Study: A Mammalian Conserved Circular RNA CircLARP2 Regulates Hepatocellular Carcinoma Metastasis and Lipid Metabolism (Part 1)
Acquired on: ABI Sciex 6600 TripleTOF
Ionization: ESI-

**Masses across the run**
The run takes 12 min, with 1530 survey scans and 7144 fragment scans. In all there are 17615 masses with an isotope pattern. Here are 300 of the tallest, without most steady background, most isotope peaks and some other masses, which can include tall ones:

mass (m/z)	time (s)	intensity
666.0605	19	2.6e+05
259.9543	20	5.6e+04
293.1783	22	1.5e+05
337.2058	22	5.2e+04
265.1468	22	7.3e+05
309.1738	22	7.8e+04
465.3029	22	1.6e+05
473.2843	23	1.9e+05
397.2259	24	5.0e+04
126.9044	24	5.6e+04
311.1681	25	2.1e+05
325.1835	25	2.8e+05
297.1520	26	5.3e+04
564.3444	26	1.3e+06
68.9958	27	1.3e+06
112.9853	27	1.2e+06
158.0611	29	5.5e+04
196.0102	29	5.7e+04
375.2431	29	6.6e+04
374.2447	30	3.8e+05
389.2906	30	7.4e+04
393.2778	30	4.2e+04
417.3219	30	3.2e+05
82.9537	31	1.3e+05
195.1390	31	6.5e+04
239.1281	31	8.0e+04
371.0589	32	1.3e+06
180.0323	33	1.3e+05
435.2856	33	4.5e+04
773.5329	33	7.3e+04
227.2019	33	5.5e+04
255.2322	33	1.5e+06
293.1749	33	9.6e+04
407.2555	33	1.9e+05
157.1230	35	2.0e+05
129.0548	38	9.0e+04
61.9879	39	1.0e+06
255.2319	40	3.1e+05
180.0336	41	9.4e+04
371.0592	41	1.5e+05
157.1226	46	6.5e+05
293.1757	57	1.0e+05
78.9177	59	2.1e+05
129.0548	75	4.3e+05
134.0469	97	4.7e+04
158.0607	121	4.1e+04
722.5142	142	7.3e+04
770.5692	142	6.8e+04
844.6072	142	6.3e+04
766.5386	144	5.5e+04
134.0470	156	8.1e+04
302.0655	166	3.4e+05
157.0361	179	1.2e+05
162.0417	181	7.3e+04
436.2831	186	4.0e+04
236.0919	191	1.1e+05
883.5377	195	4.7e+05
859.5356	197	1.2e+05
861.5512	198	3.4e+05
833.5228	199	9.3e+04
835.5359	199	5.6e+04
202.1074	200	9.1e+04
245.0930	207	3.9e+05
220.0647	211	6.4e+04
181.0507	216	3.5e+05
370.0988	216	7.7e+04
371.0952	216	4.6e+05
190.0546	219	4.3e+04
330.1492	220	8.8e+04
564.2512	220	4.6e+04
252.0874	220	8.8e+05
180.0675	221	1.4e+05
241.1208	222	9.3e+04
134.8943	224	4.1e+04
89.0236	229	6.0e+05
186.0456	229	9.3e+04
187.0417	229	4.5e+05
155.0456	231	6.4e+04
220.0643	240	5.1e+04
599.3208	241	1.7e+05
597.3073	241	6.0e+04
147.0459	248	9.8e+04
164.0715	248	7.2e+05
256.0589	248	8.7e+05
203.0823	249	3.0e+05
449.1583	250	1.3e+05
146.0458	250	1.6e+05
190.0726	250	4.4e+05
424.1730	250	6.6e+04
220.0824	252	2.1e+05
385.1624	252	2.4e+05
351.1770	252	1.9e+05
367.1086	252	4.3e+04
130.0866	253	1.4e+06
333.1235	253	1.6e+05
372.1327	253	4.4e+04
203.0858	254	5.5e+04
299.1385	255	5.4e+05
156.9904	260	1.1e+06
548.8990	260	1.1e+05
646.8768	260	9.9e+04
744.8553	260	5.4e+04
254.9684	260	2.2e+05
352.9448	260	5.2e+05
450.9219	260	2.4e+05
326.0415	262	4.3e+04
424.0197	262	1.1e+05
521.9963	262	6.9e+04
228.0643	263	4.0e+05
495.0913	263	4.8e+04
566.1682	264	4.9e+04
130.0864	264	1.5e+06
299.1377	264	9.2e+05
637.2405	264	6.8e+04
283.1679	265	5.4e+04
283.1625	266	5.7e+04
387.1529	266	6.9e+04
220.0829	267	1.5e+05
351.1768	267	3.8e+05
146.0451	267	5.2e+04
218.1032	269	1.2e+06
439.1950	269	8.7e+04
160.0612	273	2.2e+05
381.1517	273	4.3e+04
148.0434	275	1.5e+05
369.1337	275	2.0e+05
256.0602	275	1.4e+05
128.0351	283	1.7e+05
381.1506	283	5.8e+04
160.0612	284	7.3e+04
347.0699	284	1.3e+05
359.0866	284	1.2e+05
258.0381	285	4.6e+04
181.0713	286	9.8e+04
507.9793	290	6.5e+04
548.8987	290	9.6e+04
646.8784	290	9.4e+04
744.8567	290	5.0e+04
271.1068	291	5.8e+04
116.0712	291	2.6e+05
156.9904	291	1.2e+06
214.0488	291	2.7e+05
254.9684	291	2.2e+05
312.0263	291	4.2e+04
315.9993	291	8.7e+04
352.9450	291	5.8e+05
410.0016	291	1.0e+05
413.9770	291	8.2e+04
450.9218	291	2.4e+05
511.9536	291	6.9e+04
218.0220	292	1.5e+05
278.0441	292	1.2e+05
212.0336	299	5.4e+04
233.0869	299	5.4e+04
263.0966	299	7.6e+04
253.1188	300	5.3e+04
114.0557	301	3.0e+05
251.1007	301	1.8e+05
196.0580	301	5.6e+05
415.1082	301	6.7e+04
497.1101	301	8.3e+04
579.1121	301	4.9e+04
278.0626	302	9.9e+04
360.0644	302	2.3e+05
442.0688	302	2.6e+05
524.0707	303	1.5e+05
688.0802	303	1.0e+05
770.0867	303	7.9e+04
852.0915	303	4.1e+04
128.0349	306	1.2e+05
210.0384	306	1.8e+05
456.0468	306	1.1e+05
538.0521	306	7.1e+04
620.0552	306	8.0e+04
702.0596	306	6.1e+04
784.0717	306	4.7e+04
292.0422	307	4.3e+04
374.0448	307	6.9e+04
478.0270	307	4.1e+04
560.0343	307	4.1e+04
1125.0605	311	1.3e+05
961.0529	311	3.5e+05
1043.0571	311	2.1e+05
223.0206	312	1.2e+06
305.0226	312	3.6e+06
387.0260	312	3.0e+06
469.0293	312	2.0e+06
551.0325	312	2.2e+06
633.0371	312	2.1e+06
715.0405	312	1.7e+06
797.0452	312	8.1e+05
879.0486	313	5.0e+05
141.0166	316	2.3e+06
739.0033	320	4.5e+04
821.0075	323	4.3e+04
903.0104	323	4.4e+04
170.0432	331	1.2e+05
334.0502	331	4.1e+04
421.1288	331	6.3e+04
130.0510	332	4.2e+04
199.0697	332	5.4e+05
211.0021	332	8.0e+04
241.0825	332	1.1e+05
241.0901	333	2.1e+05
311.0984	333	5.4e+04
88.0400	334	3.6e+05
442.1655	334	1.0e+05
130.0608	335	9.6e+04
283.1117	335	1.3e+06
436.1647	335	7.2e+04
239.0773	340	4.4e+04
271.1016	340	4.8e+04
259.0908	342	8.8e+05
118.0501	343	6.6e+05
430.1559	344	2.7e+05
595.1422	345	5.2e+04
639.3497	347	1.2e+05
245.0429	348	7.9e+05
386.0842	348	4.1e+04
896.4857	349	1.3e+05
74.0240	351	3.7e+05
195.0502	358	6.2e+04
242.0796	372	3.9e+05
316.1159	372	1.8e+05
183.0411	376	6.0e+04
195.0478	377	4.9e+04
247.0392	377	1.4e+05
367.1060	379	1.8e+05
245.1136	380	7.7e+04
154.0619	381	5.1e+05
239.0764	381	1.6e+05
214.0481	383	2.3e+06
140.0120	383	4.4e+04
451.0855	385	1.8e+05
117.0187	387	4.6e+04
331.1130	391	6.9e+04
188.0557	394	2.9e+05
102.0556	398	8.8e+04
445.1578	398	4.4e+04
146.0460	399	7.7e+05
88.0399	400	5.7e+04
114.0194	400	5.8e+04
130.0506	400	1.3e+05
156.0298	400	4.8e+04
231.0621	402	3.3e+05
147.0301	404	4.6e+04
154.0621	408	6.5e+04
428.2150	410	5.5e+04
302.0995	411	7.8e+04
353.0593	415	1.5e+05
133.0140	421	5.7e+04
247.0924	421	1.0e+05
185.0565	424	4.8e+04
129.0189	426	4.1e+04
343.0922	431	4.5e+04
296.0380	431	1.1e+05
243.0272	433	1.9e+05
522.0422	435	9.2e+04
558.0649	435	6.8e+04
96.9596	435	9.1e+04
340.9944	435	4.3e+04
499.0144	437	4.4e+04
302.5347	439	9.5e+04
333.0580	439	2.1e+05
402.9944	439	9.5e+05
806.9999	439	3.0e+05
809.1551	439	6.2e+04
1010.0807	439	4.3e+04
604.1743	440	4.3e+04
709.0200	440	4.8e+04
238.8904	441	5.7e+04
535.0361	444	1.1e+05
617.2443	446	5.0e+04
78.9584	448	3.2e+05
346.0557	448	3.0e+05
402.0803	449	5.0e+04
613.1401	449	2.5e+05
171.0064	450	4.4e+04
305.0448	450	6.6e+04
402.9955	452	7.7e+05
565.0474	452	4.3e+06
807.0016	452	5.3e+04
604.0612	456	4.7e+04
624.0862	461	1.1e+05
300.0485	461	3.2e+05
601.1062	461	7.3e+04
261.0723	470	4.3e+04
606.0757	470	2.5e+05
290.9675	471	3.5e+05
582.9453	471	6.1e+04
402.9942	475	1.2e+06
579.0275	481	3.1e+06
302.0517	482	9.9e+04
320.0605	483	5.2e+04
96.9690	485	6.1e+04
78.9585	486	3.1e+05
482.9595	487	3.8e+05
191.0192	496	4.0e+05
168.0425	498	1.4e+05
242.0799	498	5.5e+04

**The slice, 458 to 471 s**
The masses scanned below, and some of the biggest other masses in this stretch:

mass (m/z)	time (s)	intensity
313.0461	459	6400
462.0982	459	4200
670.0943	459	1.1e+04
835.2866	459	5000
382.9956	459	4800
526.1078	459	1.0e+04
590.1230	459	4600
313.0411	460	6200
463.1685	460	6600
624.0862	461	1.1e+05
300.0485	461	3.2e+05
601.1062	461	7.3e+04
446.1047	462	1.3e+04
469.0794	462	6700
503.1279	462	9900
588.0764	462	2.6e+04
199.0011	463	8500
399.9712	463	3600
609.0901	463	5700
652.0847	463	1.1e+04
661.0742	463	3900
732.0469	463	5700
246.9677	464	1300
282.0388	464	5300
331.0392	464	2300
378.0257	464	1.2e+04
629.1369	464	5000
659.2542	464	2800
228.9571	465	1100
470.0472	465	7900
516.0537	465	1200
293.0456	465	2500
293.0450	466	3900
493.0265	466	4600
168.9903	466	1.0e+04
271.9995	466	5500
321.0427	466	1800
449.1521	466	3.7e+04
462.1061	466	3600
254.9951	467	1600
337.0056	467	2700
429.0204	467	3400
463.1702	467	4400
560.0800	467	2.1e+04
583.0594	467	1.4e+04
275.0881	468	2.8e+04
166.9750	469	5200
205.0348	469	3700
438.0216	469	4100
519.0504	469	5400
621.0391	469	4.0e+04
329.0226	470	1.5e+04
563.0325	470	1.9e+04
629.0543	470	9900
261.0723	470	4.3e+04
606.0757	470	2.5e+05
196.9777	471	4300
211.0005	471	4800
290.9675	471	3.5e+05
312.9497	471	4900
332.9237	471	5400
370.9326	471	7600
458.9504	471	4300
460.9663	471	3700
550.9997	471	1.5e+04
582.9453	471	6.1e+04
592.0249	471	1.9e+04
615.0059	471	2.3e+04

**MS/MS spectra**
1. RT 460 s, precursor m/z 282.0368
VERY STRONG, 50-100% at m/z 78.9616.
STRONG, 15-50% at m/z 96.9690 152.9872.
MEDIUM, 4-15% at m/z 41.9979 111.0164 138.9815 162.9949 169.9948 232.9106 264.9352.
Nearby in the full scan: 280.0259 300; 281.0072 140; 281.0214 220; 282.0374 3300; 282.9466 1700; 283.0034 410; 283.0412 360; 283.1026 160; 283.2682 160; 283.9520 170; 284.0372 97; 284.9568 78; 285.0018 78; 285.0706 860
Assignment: Best ion formula, uncertain: C8H13NO8P-. Another ion of the same compound would help confirm this. Much of the strong signal is not assigned to this ion.

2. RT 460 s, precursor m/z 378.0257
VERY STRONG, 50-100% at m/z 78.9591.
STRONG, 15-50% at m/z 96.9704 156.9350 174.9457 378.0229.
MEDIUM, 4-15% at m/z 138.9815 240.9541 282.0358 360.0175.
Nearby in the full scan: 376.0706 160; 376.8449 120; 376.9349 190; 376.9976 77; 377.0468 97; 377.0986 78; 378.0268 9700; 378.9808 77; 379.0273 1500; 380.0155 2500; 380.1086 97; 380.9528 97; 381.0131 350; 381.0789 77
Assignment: Likely inorganic or metal-containing ion. Estimated probability 0.80.

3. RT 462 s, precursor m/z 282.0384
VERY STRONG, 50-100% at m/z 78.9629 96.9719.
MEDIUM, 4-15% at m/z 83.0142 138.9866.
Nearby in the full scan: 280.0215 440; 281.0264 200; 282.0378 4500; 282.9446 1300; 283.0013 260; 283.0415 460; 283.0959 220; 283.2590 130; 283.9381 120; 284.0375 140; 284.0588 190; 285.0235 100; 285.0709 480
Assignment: The ion is C8H13NO8P-. May be an in-source fragment. Much of the strong signal is not assigned to this ion.

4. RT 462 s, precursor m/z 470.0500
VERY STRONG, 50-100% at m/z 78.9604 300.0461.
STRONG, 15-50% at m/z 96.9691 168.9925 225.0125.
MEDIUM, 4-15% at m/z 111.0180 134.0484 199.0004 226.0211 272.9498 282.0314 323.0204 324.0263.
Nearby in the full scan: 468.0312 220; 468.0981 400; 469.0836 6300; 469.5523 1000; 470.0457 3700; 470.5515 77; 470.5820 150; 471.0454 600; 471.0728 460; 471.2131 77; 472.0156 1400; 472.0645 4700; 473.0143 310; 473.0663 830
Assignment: Best ion formula, uncertain: C12H18N5O11P2-. Another ion of the same compound would help confirm this. Estimated probability 0.67.
Peak assignments:
- 96.9691 H2O4P-

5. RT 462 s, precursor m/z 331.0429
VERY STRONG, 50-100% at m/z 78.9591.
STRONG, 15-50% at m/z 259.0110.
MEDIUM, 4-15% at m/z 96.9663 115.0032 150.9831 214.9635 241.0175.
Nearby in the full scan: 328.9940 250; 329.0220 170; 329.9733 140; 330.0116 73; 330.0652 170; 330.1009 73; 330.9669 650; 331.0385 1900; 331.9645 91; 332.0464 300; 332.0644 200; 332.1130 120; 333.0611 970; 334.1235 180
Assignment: C9H16O11P-; most likely C9H17O11P as [M-H]-. No structure assigned. Estimated probability 0.92. Likely class: Organooxygen compounds. This scan alone may not settle the call.
Peak assignments:
- 78.9591 O3P-
- 115.0032 C4H3O4-
Chance of each structure for C9H17O11P [M-H]-:
- O=C(CO)COP(=O)(O)OC1C(O)C(O)C(O)C(O)C1O (in silico): 17%
- O=C(O)CCOP(=O)(O)OC1C(O)C(O)C(O)C(O)C1O (in silico): 3%
- none of these: 80%

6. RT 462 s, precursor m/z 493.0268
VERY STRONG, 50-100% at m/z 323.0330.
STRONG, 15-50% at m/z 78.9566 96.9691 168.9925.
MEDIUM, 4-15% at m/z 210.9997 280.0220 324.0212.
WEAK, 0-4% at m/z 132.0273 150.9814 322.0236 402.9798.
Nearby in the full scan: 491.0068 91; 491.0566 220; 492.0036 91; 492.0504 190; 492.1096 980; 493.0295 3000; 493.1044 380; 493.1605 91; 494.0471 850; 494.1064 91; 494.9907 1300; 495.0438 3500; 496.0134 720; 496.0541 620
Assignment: Best ion formula, uncertain: C12H19N2O15P2-. Estimated probability 0.57.
Peak assignments:
- 96.9691 H2O4P-
- 168.9925 C2H7N2O3P2-
- 280.0220 C8H11NO8P-
- 324.0212 C9H10NO12-

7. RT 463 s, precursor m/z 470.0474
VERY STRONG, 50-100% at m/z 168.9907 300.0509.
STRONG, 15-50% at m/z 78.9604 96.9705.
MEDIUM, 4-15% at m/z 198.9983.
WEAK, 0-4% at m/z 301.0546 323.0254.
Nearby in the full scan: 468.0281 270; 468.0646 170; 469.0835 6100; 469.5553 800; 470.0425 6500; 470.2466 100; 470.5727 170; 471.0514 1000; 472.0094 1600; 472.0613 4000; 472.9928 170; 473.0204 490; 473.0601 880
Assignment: Best ion formula, uncertain: C12H18N5O11P2-. Another ion of the same compound would help confirm this.

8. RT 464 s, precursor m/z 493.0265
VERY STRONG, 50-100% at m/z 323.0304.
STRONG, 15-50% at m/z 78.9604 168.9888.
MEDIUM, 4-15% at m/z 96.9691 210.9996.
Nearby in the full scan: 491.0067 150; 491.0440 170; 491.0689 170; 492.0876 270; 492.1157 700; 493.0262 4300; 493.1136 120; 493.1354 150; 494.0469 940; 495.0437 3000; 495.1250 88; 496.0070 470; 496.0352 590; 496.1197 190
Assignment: Best ion formula, uncertain: C12H19N2O15P2-.

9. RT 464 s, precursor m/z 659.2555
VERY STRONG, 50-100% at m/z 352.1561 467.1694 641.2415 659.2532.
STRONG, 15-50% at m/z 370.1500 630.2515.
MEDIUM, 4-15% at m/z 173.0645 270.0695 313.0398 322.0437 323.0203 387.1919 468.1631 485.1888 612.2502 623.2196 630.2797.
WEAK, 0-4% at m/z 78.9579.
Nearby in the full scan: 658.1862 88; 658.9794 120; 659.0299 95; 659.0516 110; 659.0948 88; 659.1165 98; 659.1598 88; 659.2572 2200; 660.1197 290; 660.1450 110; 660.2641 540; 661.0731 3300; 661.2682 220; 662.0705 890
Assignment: Losses from the precursor: H2O to 641.2415. Candidate ion formulas, none certain: C35H39N4O7S-, score 0.27.

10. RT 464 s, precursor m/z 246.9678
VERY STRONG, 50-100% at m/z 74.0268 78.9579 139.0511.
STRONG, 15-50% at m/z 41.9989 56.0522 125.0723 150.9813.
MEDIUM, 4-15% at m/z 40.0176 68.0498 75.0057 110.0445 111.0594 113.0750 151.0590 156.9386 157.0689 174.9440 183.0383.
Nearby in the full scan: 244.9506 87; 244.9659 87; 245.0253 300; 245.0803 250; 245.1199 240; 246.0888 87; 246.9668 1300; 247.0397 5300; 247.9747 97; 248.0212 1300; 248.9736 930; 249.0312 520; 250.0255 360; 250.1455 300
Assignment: Best ion formula, uncertain: C4H8O8PS-. Much of the strong signal is not assigned to this ion. The spectrum may be mixed.

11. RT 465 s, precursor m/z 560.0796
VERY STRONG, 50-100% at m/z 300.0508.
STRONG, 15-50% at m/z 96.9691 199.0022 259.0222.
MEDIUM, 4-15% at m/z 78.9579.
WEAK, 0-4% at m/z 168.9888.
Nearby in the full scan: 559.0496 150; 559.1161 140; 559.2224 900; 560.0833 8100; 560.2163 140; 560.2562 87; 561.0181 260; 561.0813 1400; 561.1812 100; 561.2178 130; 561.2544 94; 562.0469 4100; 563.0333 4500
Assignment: Unknown.

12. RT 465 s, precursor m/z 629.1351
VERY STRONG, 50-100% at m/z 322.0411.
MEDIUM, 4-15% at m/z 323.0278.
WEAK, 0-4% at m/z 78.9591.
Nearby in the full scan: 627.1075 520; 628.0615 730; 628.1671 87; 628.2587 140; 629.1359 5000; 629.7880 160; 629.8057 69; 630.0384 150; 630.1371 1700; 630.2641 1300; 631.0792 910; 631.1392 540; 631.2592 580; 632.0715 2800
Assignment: C20H30N4O17P-; most likely C20H31N4O17P as [M-H]-. No structure assigned. Estimated probability 0.98.
Peak assignments:
- 322.0411 C10H12NO11-
Chance of each structure for C20H31N4O17P [M-H]-:
- CMP-N-glycoloyl-beta-neuraminic acid, Nc1ccn(C2OC(COP(=O)(O)OC3(C(=O)O)CC(O)C(NC(=O)CO)C(C(O)C(O)CO)O3)C(O)C2O)c(=O)n1: 49%
- Nc1ccn(C2OC(COP(=O)(O)OCC(O)C(O)C3OC(O)(C(=O)O)CC(O)C3NC(=O)CO)C(O)C2O)c(=O)n1: 4%
- CC(=O)NC1C(O)CC(OOP(=O)(O)OCC2OC(n3ccc(N)nc3=O)C(O)C2O)(C(=O)O)OC1C(O)C(O)CO: 3%
- none of these: 44%

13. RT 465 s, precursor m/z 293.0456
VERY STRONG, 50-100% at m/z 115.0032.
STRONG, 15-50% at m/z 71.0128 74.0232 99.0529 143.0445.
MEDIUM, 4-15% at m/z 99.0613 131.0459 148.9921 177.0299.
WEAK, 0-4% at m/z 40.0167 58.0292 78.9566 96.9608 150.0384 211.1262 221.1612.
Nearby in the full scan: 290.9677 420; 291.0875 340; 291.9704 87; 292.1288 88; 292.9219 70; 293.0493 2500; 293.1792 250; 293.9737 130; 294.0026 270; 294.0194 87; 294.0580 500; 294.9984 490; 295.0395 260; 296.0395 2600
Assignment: C9H13N2O7S-; most likely C9H14N2O7S as [M-H]-. No structure assigned. Estimated probability 0.99.
Peak assignments:
- 71.0128 C3H3O2-
- 115.0032 C4H3O4-
- 131.0459 C4H7N2O3-
- 148.9921 C4H5O4S-
- 177.0299 C8H5N2O3-
Chance of each structure for C9H14N2O7S [M-H]-:
- NC(CSC(CC(=O)O)C(=O)O)C(=O)NCC(=O)O (in silico): 16%
- none of these: 84%

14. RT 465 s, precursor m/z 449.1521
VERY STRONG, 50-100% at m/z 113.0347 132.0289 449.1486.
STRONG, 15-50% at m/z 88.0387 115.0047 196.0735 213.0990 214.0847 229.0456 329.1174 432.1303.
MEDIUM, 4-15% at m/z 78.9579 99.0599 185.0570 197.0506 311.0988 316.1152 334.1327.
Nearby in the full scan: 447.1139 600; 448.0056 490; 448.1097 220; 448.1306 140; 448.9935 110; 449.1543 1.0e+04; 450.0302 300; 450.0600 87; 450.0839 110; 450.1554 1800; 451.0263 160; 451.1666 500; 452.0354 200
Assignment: C16H25N4O11-; most likely C16H26N4O11 as [M-H]-. No structure assigned. Estimated probability 0.97.
Peak assignments:
- 113.0347 C4H5N2O2-
- 115.0047 C4H3O4-
- 185.0570 C7H9N2O4-
- 196.0735 C8H10N3O3-
- 229.0456 C8H9N2O6-
- 316.1152 C12H18N3O7-
- 329.1174 C10H21N2O10-
- 449.1486 precursor
Chance of each structure for C16H26N4O11 [M-H]-:
- CC(=O)NC1C(NC(=O)CC(N)C(=O)NC(CC(=O)O)C(=O)O)OC(CO)C(O)C1O (in silico): 12%
- none of these: 88%

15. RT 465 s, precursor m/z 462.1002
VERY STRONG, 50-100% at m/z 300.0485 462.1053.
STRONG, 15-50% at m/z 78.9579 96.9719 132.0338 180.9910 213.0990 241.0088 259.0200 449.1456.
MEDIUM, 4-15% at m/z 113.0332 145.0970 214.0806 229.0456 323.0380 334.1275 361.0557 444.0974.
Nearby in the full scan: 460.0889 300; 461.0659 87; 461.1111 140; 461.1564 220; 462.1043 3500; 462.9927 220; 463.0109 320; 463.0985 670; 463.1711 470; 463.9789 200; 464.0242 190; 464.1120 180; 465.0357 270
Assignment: C14H25NO14P-; most likely C14H26NO14P as [M-H]-. No structure assigned. Estimated probability 0.81.
Peak assignments:
- 78.9579 O3P-
- 180.9910 C4H6O6P-
- 213.0990 C7H17O7-
- 300.0485 C8H15NO9P-
- 323.0380 C7H16O12P-
- 361.0557 C10H18O12P-
- 462.1053 precursor
Chance of each structure for C14H26NO14P [M-H]-:
- 6-(N-acetyl-glucosaminyl-1-phosphono)-mannose, CC(=O)NC1C(OP(=O)(O)OCC2OC(O)C(O)C(O)C2O)OC(CO)C(O)C1O: 19%
- beta-Galp6P-(1->4)-GlcpNAc, CC(=O)NC1C(O)OC(CO)C(OC2OC(COP(=O)(O)O)C(O)C(O)C2O)C1O: 7%
- CC(=O)NC1C(OC2C(O)C(O)C(O)C(OP(=O)(O)O)C2O)OC(CO)C(O)C1O: 4%
- CC(=O)NC1C(O)OC(CO)C(OC2OC(CO)C(OP(=O)(O)O)C(O)C2O)C1O: 3%
- none of these: 67%

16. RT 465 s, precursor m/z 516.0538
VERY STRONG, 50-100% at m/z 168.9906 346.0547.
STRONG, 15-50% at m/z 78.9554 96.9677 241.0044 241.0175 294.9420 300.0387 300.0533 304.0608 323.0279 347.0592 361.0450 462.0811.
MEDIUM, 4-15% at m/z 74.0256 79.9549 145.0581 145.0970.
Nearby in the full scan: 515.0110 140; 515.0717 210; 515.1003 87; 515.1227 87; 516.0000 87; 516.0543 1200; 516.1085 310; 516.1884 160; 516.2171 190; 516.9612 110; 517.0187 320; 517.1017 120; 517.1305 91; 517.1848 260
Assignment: Best ion formula, uncertain: C13H20N5O13P2-. Estimated probability 0.75.
Peak assignments:
- 74.0256 C2H4NO2-
- 294.9420 C7H5O9P2-

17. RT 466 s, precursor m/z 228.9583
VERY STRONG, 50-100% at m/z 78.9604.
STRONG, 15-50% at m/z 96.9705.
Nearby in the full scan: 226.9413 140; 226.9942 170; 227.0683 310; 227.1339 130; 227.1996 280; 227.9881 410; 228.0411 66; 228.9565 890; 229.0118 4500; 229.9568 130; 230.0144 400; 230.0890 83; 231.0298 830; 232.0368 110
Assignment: Likely inorganic or metal-containing ion. Estimated probability 0.80. The spectrum may be mixed.

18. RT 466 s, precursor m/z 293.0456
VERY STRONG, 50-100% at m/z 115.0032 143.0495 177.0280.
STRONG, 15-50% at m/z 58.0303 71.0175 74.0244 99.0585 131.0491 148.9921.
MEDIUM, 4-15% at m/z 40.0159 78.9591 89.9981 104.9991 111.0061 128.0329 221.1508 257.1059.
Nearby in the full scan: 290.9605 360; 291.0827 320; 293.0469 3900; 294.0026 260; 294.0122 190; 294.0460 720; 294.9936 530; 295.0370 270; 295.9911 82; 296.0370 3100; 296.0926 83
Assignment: The ion is C9H13N2O7S-. Estimated probability 0.99.
Peak assignments:
- 58.0303 C2H4NO-
- 74.0244 C2H4NO2-
- 115.0032 C4H3O4-
- 131.0491 C9H7O-
- 148.9921 C4H5O4S-

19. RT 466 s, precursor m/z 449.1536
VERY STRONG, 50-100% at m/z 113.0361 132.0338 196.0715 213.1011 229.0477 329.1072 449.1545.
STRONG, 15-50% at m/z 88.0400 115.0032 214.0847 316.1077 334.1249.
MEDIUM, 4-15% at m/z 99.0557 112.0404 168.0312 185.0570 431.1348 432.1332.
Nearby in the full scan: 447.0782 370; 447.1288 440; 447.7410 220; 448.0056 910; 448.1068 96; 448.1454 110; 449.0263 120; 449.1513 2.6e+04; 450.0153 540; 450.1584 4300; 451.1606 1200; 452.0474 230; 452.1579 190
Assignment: C16H25N4O11-; most likely C16H26N4O11 as [M-H]-. No structure assigned. Estimated probability 0.99.
Peak assignments:
- 88.0400 C3H6NO2-
- 99.0557 C4H7N2O-
- 112.0404 C5H6NO2-
- 113.0361 C4H5N2O2-
- 115.0032 C4H3O4-
- 132.0338 C7H4N2O-•
- 168.0312 C7H6NO4-
- 185.0570 C7H9N2O4-
- 196.0715 C8H10N3O3-
- 213.1011 C10H15NO4-•
- 229.0477 C8H9N2O6-
- 334.1249 C12H20N3O8-
- 449.1545 precursor
Chance of each structure for C16H26N4O11 [M-H]-:
- CC(=O)NC1C(NC(=O)CC(N)C(=O)NC(CC(=O)O)C(=O)O)OC(CO)C(O)C1O (in silico): 12%
- none of these: 88%

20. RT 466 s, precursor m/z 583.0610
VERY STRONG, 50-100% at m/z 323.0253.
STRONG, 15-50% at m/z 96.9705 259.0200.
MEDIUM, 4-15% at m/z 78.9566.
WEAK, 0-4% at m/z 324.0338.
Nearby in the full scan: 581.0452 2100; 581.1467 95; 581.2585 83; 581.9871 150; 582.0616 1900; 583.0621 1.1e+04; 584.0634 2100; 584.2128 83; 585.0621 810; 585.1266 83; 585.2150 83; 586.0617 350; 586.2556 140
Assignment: Best ion formula, uncertain: C15H25N2O18P2-. Another ion of the same compound would help confirm this. Estimated probability 0.66.
Peak assignments:
- 96.9705 H2O4P-

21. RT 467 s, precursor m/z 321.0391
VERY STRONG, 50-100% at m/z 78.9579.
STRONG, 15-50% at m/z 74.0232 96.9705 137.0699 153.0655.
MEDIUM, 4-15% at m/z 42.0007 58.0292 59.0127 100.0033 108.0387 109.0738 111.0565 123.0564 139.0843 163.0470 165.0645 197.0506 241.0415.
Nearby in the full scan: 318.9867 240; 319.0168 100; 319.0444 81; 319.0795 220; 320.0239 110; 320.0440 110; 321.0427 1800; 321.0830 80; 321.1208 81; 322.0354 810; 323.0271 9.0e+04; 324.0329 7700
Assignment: By mass alone: 111.0565 C5H7N2O-, 100.0033 C3H2NO3-.

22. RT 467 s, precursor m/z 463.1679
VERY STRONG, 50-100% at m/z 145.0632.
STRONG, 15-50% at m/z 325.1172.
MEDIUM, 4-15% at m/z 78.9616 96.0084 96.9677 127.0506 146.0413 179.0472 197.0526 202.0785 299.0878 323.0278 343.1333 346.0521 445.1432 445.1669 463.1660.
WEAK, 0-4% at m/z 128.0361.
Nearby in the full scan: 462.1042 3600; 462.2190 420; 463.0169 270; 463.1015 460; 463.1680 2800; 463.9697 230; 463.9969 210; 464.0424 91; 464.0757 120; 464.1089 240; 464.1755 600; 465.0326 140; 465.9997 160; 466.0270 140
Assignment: C17H27N4O11-; most likely C17H28N4O11 as [M-H]-. No structure assigned. This scan alone may not settle the call. Estimated probability 0.88.
Peak assignments:
- 96.0084 C4H2NO2-
- 127.0506 C5H7N2O2-
- 145.0632 C8H7N3-•
- 179.0472 C8H7N2O3-
- 299.0878 C12H15N2O7-
- 343.1333 C11H23N2O10-
- 346.0521 C11H12N3O10-
- 463.1660 precursor

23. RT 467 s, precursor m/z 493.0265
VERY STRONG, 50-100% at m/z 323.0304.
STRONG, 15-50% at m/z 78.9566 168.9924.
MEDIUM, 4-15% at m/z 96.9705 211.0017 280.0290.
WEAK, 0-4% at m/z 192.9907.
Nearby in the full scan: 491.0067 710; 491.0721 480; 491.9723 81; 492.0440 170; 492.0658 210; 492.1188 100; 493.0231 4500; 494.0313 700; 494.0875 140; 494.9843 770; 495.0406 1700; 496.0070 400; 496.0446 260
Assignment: Best ion formula, uncertain: C12H19N2O15P2-.

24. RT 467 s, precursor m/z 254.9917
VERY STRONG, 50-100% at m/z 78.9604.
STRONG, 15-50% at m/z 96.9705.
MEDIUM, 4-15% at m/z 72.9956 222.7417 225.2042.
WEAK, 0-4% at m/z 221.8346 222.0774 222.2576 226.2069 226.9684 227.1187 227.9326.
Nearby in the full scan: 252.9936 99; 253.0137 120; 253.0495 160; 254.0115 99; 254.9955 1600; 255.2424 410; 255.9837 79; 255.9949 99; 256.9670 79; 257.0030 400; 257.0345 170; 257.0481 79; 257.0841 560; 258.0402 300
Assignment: Best ion formula, uncertain: C6H8O9P-.

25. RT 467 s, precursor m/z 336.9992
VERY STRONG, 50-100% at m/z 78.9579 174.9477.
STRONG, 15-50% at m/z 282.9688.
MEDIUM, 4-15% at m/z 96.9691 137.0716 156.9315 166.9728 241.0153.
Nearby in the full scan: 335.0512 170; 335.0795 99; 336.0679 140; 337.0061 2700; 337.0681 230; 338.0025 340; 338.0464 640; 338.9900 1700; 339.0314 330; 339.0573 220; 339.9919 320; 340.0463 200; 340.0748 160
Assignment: Likely inorganic or metal-containing ion. Estimated probability 0.80.

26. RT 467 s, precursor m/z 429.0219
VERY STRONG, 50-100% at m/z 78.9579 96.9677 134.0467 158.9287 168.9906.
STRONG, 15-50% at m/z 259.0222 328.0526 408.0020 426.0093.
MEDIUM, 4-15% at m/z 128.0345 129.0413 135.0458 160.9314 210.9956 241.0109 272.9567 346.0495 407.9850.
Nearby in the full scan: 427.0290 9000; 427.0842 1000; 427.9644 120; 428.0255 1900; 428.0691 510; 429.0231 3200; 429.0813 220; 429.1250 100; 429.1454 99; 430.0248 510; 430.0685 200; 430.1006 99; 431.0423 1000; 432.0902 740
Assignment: Best ion formula, uncertain: C9H19O15P2-. This scan alone may not settle the call. Much of the strong signal is not assigned to this ion.

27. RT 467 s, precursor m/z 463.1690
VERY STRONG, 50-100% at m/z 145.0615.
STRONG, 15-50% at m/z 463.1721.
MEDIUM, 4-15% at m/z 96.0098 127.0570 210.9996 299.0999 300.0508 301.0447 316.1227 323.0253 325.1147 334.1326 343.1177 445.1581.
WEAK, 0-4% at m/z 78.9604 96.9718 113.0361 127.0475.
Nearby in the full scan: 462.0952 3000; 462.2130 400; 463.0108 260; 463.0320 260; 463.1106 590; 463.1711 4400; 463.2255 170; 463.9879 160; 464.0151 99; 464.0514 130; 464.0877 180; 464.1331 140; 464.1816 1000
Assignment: C17H27N4O11-; most likely C17H28N4O11 as [M-H]-. No structure assigned. This scan alone may not settle the call. Estimated probability 0.85.
Peak assignments:
- 96.0098 C4H2NO2-
- 145.0615 C5H9N2O3-
- 300.0508 C15H10NO6-
- 445.1581 C17H25N4O10- (loss of H2O)
- 463.1721 precursor

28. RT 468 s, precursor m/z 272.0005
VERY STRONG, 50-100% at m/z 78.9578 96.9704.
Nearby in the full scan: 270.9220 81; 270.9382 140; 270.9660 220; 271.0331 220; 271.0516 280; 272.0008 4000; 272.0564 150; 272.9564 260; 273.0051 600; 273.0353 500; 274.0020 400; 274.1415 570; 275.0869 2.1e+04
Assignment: C6H11NO7PS-; most likely C6H12NO7PS as [M-H]-. No structure assigned. Estimated probability 0.85. Likely class: Carboxylic acids and derivatives.
Peak assignments:
- 78.9578 O3P-
- 96.9704 H2O4P-

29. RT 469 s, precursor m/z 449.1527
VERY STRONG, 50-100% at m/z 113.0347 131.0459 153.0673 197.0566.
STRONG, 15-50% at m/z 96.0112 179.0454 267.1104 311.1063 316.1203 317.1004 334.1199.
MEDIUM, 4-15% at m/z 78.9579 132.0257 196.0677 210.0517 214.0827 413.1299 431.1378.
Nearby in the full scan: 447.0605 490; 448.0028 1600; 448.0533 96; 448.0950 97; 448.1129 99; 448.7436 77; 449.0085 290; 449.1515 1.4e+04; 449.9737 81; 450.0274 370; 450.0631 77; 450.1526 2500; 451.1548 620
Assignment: C16H25N4O11-; most likely C16H26N4O11 as [M-H]-. No structure assigned. Estimated probability 0.87.
Peak assignments:
- 113.0347 C4H5N2O2-
- 131.0459 C4H7N2O3-
- 153.0673 C7H9N2O2-
- 179.0454 C8H7N2O3-
- 197.0566 C8H9N2O4-
- 210.0517 C8H8N3O4-
- 214.0827 C8H12N3O4-
- 317.1004 C12H17N2O8-
- 413.1299 C16H21N4O9- (loss of 2 H2O)

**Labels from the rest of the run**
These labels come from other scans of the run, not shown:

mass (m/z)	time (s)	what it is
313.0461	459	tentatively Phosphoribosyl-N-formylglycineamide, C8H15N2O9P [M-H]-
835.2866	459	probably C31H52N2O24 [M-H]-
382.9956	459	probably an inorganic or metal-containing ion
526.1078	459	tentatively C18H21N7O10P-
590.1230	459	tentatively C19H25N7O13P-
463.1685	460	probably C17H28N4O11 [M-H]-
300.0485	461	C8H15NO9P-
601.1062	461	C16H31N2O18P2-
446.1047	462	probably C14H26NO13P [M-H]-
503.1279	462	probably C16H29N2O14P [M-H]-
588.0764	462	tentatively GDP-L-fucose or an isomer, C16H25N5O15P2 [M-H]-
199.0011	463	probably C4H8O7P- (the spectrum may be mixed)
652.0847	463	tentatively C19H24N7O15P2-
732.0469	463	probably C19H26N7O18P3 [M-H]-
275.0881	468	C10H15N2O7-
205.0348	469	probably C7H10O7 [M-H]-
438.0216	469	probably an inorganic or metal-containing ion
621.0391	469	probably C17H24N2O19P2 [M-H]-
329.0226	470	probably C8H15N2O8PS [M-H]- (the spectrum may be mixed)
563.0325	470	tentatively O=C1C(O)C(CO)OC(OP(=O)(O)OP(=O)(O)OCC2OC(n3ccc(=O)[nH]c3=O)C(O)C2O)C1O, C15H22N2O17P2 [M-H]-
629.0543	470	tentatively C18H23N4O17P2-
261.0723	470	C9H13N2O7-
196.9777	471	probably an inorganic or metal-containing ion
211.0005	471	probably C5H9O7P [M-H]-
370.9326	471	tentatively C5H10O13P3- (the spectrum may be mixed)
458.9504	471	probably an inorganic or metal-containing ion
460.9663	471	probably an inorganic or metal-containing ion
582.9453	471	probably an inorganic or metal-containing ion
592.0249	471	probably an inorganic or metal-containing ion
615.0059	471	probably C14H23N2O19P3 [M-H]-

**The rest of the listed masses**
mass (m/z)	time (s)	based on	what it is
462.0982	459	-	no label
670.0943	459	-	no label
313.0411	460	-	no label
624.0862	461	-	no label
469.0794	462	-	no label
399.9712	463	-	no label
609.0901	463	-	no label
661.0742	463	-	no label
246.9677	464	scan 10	tentatively C4H8O8PS- (the spectrum may be mixed)
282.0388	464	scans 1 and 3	tentatively C8H13NO8P- (the spectrum may be mixed)
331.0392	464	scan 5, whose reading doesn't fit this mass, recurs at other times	no label (perhaps background, or a peak's tail)
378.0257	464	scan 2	probably an inorganic or metal-containing ion
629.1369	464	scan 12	probably C20H31N4O17P [M-H]-
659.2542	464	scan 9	no label
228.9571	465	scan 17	probably an inorganic or metal-containing ion
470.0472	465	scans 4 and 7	tentatively C12H18N5O11P2-
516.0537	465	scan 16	tentatively C13H20N5O13P2-
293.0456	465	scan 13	probably C9H14N2O7S [M-H]-
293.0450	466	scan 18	C9H13N2O7S-
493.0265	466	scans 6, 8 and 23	tentatively C12H19N2O15P2-
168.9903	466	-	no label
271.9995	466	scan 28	probably C6H12NO7PS [M-H]-
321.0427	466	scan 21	no label
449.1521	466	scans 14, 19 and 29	probably C16H26N4O11 [M-H]-
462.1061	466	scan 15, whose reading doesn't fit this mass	no label
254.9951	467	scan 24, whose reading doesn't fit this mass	no label
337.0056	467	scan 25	probably an inorganic or metal-containing ion
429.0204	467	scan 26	tentatively C9H19O15P2- (the spectrum may be mixed)
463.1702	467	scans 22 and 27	probably C17H28N4O11 [M-H]-
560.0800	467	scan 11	no label
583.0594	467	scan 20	tentatively C15H25N2O18P2-
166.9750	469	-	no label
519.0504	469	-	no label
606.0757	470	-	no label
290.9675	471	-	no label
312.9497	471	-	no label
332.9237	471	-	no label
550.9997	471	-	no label